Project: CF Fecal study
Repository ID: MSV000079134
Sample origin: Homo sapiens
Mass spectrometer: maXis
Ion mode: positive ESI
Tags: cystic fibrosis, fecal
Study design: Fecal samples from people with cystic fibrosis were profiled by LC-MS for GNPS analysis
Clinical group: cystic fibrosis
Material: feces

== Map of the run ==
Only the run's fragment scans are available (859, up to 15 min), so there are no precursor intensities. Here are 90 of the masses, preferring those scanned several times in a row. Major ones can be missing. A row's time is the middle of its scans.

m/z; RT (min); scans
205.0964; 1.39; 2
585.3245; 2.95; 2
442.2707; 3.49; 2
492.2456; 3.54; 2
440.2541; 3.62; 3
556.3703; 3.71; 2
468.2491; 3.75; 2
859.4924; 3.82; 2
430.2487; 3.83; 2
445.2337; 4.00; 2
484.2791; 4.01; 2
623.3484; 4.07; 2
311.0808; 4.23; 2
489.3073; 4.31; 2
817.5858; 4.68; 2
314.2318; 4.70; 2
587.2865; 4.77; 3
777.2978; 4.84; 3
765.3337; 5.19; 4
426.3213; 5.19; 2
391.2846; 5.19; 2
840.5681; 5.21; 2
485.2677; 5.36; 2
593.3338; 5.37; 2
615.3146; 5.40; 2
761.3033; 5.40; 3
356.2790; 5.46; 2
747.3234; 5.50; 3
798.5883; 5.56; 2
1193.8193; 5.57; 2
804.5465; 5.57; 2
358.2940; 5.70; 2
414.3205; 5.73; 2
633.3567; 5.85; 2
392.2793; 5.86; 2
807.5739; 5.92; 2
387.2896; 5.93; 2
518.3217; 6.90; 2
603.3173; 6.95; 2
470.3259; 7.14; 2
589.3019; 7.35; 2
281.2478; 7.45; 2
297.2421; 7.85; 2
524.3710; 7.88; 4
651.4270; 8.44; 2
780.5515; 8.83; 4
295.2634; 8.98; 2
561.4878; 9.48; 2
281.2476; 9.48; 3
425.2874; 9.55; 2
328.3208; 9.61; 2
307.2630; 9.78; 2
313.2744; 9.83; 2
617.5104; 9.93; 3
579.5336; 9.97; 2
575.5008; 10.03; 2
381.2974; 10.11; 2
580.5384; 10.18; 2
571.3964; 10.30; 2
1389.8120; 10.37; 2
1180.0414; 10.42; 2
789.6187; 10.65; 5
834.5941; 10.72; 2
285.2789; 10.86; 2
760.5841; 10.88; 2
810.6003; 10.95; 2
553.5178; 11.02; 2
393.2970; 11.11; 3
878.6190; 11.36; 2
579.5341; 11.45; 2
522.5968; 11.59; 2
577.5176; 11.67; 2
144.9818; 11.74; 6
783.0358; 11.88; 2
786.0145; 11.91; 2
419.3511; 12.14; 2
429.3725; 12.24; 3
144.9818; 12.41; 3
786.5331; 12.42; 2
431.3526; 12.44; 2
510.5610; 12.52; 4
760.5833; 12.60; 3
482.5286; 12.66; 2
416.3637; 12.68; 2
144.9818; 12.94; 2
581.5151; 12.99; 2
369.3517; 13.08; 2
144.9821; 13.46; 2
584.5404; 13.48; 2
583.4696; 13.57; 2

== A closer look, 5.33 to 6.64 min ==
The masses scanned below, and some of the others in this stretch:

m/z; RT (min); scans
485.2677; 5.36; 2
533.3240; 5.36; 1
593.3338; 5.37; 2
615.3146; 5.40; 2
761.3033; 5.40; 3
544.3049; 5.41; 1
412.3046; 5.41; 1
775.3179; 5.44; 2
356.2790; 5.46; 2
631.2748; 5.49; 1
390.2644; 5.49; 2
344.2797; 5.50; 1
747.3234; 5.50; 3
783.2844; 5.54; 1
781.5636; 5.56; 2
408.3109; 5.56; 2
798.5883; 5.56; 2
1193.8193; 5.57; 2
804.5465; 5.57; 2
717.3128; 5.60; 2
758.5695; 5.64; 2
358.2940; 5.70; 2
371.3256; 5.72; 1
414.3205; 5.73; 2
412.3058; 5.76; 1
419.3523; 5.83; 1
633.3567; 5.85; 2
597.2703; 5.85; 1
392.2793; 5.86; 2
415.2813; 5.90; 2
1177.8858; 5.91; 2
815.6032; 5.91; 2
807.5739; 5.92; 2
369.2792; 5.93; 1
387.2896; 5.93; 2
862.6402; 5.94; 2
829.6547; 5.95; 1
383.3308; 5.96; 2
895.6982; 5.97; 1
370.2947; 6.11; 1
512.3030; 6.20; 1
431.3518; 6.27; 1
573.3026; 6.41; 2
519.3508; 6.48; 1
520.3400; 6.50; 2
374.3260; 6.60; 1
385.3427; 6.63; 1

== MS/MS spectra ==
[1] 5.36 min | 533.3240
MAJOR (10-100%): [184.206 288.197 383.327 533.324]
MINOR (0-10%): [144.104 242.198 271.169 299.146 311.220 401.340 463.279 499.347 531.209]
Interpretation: Ion formula probably C32H46NaO5+. Another ion of the same compound would help confirm this.

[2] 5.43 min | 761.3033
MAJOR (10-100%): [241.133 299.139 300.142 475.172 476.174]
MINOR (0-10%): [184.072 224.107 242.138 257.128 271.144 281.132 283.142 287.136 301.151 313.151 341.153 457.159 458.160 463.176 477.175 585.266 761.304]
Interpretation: Tentatively Bilirubin glucuronide, C=CC1=C(C)C(=Cc2[nH]c(Cc3[nH]c(C=C4NC(=O)C(C)=C4C=C)c(C)c3CCC(=O)O)c(CCC(=O)OC3OC(C(=O)O)C(O)C(O)C3O)c2C)NC1=O or a related isomer (C39H44N4O12, [M+H]+). Confidence 0.52.
Chance of each structure for C39H44N4O12 [M+H]+: 23% Bilirubin glucuronide, C=CC1=C(C)C(=Cc2[nH]c(Cc3[nH]c(C=C4NC(=O)C(C)=C4C=C)c(C)c3CCC(=O)O)c(CCC(=O)OC3OC(C(=O)O)C(O)C(O)C3O)c2C)NC1=O; 21% mono(glucosyluronic acid)bilirubin, C=CC1=C(C)C(=Cc2[nH]c(Cc3[nH]c(C=C4NC(=O)C(C)=C4C=C)c(C)c3CCC(=O)OC3OC(C(=O)O)C(O)C(O)C3O)c(CCC(=O)O)c2C)NC1=O; 3% C=CC1=C(C)C(=Cc2[nH]c(Cc3[nH]c(C=C4NC(=O)C(C)=C4C=C)c(C)c3CCC(=O)O)c(CCC(=O)OC3C(O)C(O)OC(C(=O)O)C3O)c2C)NC1=O; 3% C=CC1=C(C)C(=Cc2[nH]c(Cc3[nH]c(C=C4NC(=O)C(C)=C4C=C)c(C)c3CCC(=O)O)c(CCC(=O)OC3C(O)OC(C(=O)O)C(O)C3O)c2C)NC1=O; 50% none of these
Assigned peaks: m/z 184.072 C7H10N3O3+; m/z 241.133 C15H17N2O+; m/z 299.139 C17H19N2O3+; m/z 761.304 precursor

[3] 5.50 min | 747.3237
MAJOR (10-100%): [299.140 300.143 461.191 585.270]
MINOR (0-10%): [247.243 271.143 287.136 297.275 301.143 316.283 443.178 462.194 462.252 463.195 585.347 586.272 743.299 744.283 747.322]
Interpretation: Tentatively C=CC1=C(C)C(=Cc2[nH]c(Cc3[nH]c(C=C4NC(=O)C(C)=C4C=C)c(C)c3CCC(=O)OCC3OC(O)C(O)C(O)C3O)c(CCC(=O)O)c2C)NC1=O or a related isomer (C39H46N4O11, [M+H]+). Confidence 0.52.
Chance of each structure for C39H46N4O11 [M+H]+: 8% C=CC1=C(C)C(=Cc2[nH]c(Cc3[nH]c(C=C4NC(=O)C(C)=C4C=C)c(C)c3CCC(=O)OCC3OC(O)C(O)C(O)C3O)c(CCC(=O)O)c2C)NC1=O; 8% C=CC1=C(C)C(=Cc2[nH]c(Cc3[nH]c(C=C4NC(=O)C(C)=C4C=C)c(C)c3CCC(=O)O)c(CCC(=O)OC3OC(CO)C(O)C(O)C3O)c2C)NC1=O; 3% C=CC1=C(C)C(=Cc2[nH]c(Cc3[nH]c(C=C4NC(=O)C(C)=C4C=C)c(C)c3CCC(=O)O)c(CCC(=O)OC3C(O)OC(CO)C(O)C3O)c2C)NC1=O (in silico); 81% none of these
Assigned peaks: m/z 299.140 C17H19N2O3+; m/z 461.191 C23H29N2O8+; m/z 585.270 C33H37N4O6+; m/z 747.322 precursor

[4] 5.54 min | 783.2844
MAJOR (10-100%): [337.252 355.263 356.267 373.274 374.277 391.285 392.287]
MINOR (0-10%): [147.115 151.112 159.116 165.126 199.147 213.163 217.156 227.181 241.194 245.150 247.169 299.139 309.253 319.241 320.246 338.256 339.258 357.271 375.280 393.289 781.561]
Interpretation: C39H44N4NaO12+; most likely C39H44N4O12 as [M+Na]+. No structure assigned. Another ion of the same compound would help confirm this. Confidence 0.73.
Assigned peaks: m/z 319.241 C24H31+; m/z 337.252 C24H33O+; m/z 355.263 C24H35O2+; m/z 373.274 C24H37O3+

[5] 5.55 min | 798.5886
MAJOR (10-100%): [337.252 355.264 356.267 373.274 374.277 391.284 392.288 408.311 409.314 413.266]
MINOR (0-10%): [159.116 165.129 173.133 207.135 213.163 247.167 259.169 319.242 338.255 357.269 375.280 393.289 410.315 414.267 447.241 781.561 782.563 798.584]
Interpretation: Ion formula C48H80NO8+; adduct and structure open. Another ion of the same compound would help confirm this. Confidence 0.98.
Assigned peaks: m/z 337.252 C24H33O+; m/z 355.264 C24H35O2+; m/z 373.274 C24H37O3+; m/z 391.284 C24H39O4+; m/z 408.311 C24H42NO4+; m/z 413.266 C26H37O4+; m/z 798.584 precursor

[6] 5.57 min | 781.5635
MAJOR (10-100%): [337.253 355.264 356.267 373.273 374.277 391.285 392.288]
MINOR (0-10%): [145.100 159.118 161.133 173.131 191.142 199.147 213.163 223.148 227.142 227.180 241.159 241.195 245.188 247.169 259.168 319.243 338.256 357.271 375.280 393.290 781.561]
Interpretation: Ion formula C48H77O8+; adduct and structure open. Confidence 1.00. Likely class: Steroids and steroid derivatives.
Assigned peaks: m/z 337.253 C24H33O+; m/z 355.264 C24H35O2+; m/z 373.273 C24H37O3+; m/z 391.285 C24H39O4+; m/z 781.561 precursor

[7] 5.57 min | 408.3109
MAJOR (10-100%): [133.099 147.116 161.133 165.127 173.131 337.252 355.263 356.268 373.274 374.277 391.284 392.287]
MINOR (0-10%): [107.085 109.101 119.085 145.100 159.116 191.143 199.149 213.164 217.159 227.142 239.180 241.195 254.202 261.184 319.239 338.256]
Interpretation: Ion formula C24H42NO4+; adduct and structure open. Confidence 1.00. Likely class: Steroids and steroid derivatives.
Assigned peaks: m/z 107.085 C8H11+; m/z 109.101 C8H13+; m/z 119.085 C9H11+; m/z 145.100 C11H13+; m/z 147.116 C11H15+; m/z 159.116 C12H15+; m/z 161.133 C12H17+; m/z 165.127 C11H17O+; m/z 173.131 C13H17+; m/z 191.143 C13H19O+; m/z 213.164 C16H21+; m/z 217.159 C15H21O+; m/z 261.184 C17H25O2+; m/z 337.252 C24H33O+; m/z 355.263 C24H35O2+ (2 H2O + NH3 lost); m/z 373.274 C24H37O3+ (H2O + NH3 lost); m/z 391.284 C24H39O4+ (NH3 lost)

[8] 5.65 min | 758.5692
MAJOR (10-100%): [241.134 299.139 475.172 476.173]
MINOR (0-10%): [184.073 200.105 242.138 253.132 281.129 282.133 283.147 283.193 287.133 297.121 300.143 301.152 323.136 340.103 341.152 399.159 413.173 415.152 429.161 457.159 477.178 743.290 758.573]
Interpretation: Ion formula C42H81NO8P+; adduct and structure open. Much of the strong signal is not assigned to this ion.

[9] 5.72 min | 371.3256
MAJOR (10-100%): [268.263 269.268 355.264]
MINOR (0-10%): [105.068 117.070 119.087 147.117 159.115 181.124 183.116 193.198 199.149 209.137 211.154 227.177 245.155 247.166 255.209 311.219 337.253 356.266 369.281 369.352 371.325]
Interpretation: Ion formula C21H43N2O3+; adduct and structure open. Confidence 0.98.
Assigned peaks: m/z 117.070 C9H9+; m/z 199.149 C15H19+; m/z 268.263 C17H34NO+; m/z 371.325 precursor

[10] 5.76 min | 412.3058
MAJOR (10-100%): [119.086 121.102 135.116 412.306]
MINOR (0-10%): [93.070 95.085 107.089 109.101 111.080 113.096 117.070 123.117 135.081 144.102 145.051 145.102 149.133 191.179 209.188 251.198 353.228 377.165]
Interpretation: Ion formula C23H42NO5+; adduct and structure open. Confidence 0.90.
Assigned peaks: m/z 93.070 C7H9+; m/z 95.085 C7H11+; m/z 109.101 C8H13+; m/z 111.080 C7H11O+; m/z 113.096 C7H13O+; m/z 117.070 C9H9+; m/z 119.086 C9H11+; m/z 121.102 C9H13+; m/z 123.117 C9H15+; m/z 135.081 C9H11O+; m/z 135.116 C10H15+; m/z 144.102 C7H14NO2+; m/z 145.102 C11H13+; m/z 149.133 C11H17+; m/z 191.179 C14H23+; m/z 412.306 precursor

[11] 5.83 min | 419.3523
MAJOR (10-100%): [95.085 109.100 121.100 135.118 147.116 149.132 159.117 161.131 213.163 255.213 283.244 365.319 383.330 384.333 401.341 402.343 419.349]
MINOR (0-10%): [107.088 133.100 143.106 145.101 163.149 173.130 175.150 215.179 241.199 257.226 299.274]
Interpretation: Ion formula C27H47O3+; adduct and structure open. Confidence 1.00. Likely class: Steroids and steroid derivatives.
Assigned peaks: m/z 95.085 C7H11+; m/z 121.100 C9H13+; m/z 133.100 C10H13+; m/z 143.106 C8H15O2+; m/z 145.101 C11H13+; m/z 147.116 C11H15+; m/z 149.132 C11H17+; m/z 159.117 C12H15+; m/z 161.131 C12H17+; m/z 163.149 C12H19+; m/z 213.163 C16H21+; m/z 215.179 C16H23+; m/z 257.226 C19H29+; m/z 299.274 C22H35+; m/z 365.319 C27H41+ (3 H2O lost); m/z 383.330 C27H43O+ (2 H2O lost); m/z 401.341 C27H45O2+ (H2O lost); m/z 419.349 precursor

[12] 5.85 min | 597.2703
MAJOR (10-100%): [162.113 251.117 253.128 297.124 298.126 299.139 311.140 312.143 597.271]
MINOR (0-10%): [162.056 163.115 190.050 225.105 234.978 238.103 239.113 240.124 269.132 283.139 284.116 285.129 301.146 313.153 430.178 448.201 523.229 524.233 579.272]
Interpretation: C34H37N4O6+; most likely C34H36N4O6 as [M+H]+. No structure assigned. Confidence 0.86. Likely class: Tetrapyrroles and derivatives.
Chance of each structure for C34H36N4O6 [M+H]+: 5% C=CC1=C(C)C(C=c2[nH]c(=Cc3[nH]c(C=C4NC(=O)C(C)=C4C=C)c(C)c3CCC(=O)O)c(CCC(=O)OC)c2C)=NC1=O (in silico); 5% C=CC1=C(C)C(C=c2[nH]c(=Cc3[nH]c(C=C4NC(=O)C(C)=C4C=C)c(C)c3CCC(=O)OC)c(CCC(=O)O)c2C)=NC1=O (in silico); 90% none of these
Assigned peaks: m/z 190.050 C10H8NO3+; m/z 238.103 C7H16N3O6+; m/z 239.113 C10H15N4O3+; m/z 240.124 C12H18NO4+; m/z 251.117 C16H15N2O+; m/z 253.128 C11H17N4O3+; m/z 269.132 C21H17+; m/z 283.139 C12H19N4O4+; m/z 284.116 C19H14N3+; m/z 297.124 C17H17N2O3+; m/z 299.139 C17H19N2O3+; m/z 311.140 C18H19N2O3+; m/z 313.153 C18H21N2O3+; m/z 430.178 C30H24NO2+; m/z 448.201 C29H26N3O2+; m/z 523.229 C31H31N4O4+ (C3H6O2 lost); m/z 597.271 precursor

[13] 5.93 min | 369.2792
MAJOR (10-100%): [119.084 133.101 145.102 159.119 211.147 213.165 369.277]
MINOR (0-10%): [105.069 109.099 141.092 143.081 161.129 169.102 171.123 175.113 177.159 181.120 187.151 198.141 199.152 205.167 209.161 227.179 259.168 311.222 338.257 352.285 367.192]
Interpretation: Ion formula C25H37O2+; adduct and structure open. A better scan would help confirm this.

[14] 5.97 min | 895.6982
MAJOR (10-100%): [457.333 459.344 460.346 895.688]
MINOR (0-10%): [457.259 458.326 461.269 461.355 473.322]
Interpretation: Ion formula C54H96NaO8+; adduct and structure open. Confidence 1.00. Likely class: Steroids and steroid derivatives.
Assigned peaks: m/z 457.259 C27H37O6+; m/z 457.333 C29H45O4+; m/z 895.688 precursor

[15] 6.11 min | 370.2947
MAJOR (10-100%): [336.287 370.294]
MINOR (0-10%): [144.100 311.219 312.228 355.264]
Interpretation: Ion formula probably C21H40NO4+. A better scan would help confirm this.

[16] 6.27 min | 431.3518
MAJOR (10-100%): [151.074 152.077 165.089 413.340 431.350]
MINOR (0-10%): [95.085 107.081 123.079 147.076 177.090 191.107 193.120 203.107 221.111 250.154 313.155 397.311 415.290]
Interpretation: C28H47O3+; most likely C28H46O3 as [M+H]+. No structure assigned. Confidence 0.82. Likely class: Prenol lipids.
Chance of each structure for C28H46O3 [M+H]+: 8% Cc1c(O)cc2c(c1C)OC(C)(C(=O)CCC(C)CCCC(C)CCCC(C)C)CC2 (in silico); 4% Cc1c(O)cc2c(c1C)OC(C)(CCCC(C)CCCC(C)CCCC(C)C)CC2=O; 88% none of these
Assigned peaks: m/z 95.085 C7H11+; m/z 151.074 C9H11O2+; m/z 177.090 C11H13O2+; m/z 191.107 C12H15O2+; m/z 203.107 C13H15O2+; m/z 397.311 C27H41O2+; m/z 413.340 C28H45O2+ (H2O lost); m/z 431.350 precursor

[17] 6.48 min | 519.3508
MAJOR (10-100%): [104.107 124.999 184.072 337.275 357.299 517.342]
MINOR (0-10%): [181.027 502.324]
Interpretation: Candidate ion formulas, none certain: C26H48N4NaO5+, score 0.23. Neutral losses: C6H10O5 to 357.299. Fragments with one fitting formula: 104.107 C5H14NO+.

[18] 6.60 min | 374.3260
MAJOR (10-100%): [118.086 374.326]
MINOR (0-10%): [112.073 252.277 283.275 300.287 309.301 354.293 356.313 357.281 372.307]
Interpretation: Ion formula probably C21H44NO4+. Confidence 0.77.
Assigned peaks: m/z 118.086 C5H12NO2+; m/z 300.287 C18H38NO2+ (C3H6O2 lost); m/z 356.313 C21H42NO3+ (H2O lost); m/z 374.326 precursor

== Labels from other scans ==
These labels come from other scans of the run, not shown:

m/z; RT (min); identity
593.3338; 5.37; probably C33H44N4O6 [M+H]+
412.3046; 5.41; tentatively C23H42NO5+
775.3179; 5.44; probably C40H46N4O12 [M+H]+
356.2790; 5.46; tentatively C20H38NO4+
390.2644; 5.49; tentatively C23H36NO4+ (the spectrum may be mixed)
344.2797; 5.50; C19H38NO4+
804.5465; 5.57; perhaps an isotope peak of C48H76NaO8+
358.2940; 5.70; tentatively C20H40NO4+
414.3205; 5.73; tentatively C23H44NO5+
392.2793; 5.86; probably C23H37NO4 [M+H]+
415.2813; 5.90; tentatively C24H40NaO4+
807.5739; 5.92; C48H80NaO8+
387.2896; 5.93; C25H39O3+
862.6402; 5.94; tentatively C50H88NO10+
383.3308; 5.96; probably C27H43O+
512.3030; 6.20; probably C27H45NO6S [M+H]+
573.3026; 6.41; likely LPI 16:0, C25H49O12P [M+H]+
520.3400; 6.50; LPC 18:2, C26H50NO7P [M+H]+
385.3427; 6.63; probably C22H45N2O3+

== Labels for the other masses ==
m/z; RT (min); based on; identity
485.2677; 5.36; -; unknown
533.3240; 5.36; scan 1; tentatively C32H46NaO5+
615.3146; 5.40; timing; probably [M+Na]+ of the molecule that gives 593.3338 (C33H44N4O6)
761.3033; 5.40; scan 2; tentatively Bilirubin glucuronide or an isomer, C39H44N4O12 [M+H]+
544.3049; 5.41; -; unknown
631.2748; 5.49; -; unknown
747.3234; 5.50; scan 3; tentatively C=CC1=C(C)C(=Cc2[nH]c(Cc3[nH]c(C=C4NC(=O)C(C)=C4C=C)c(C)c3CCC(=O)OCC3OC(O)C(O)C(O)C3O)c(CCC(=O)O)c2C)NC1=O or an isomer, C39H46N4O11 [M+H]+
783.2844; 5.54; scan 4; probably C39H44N4O12 [M+Na]+
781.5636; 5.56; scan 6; C48H77O8+
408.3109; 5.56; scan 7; C24H42NO4+
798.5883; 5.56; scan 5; probably C48H80NO8+
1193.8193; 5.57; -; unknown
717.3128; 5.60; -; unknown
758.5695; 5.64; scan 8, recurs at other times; probably C42H81NO8P+ (the spectrum may be mixed) (perhaps background, or a peak's tail)
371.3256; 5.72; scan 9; C21H43N2O3+
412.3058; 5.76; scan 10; C23H42NO5+
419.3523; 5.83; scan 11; C27H47O3+
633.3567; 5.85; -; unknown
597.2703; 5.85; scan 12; probably C34H36N4O6 [M+H]+
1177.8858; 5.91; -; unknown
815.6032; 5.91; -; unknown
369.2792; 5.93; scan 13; probably C25H37O2+
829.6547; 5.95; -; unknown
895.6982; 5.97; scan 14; C54H96NaO8+
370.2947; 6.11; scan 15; tentatively C21H40NO4+
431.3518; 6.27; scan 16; probably C28H46O3 [M+H]+
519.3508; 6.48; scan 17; unknown
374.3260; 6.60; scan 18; tentatively C21H44NO4+

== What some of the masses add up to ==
- At 5.37 min, 2 masses probably come from one molecule, C33H44N4O6: 593.3338 [M+H]+ and 615.3146 [M+Na]+.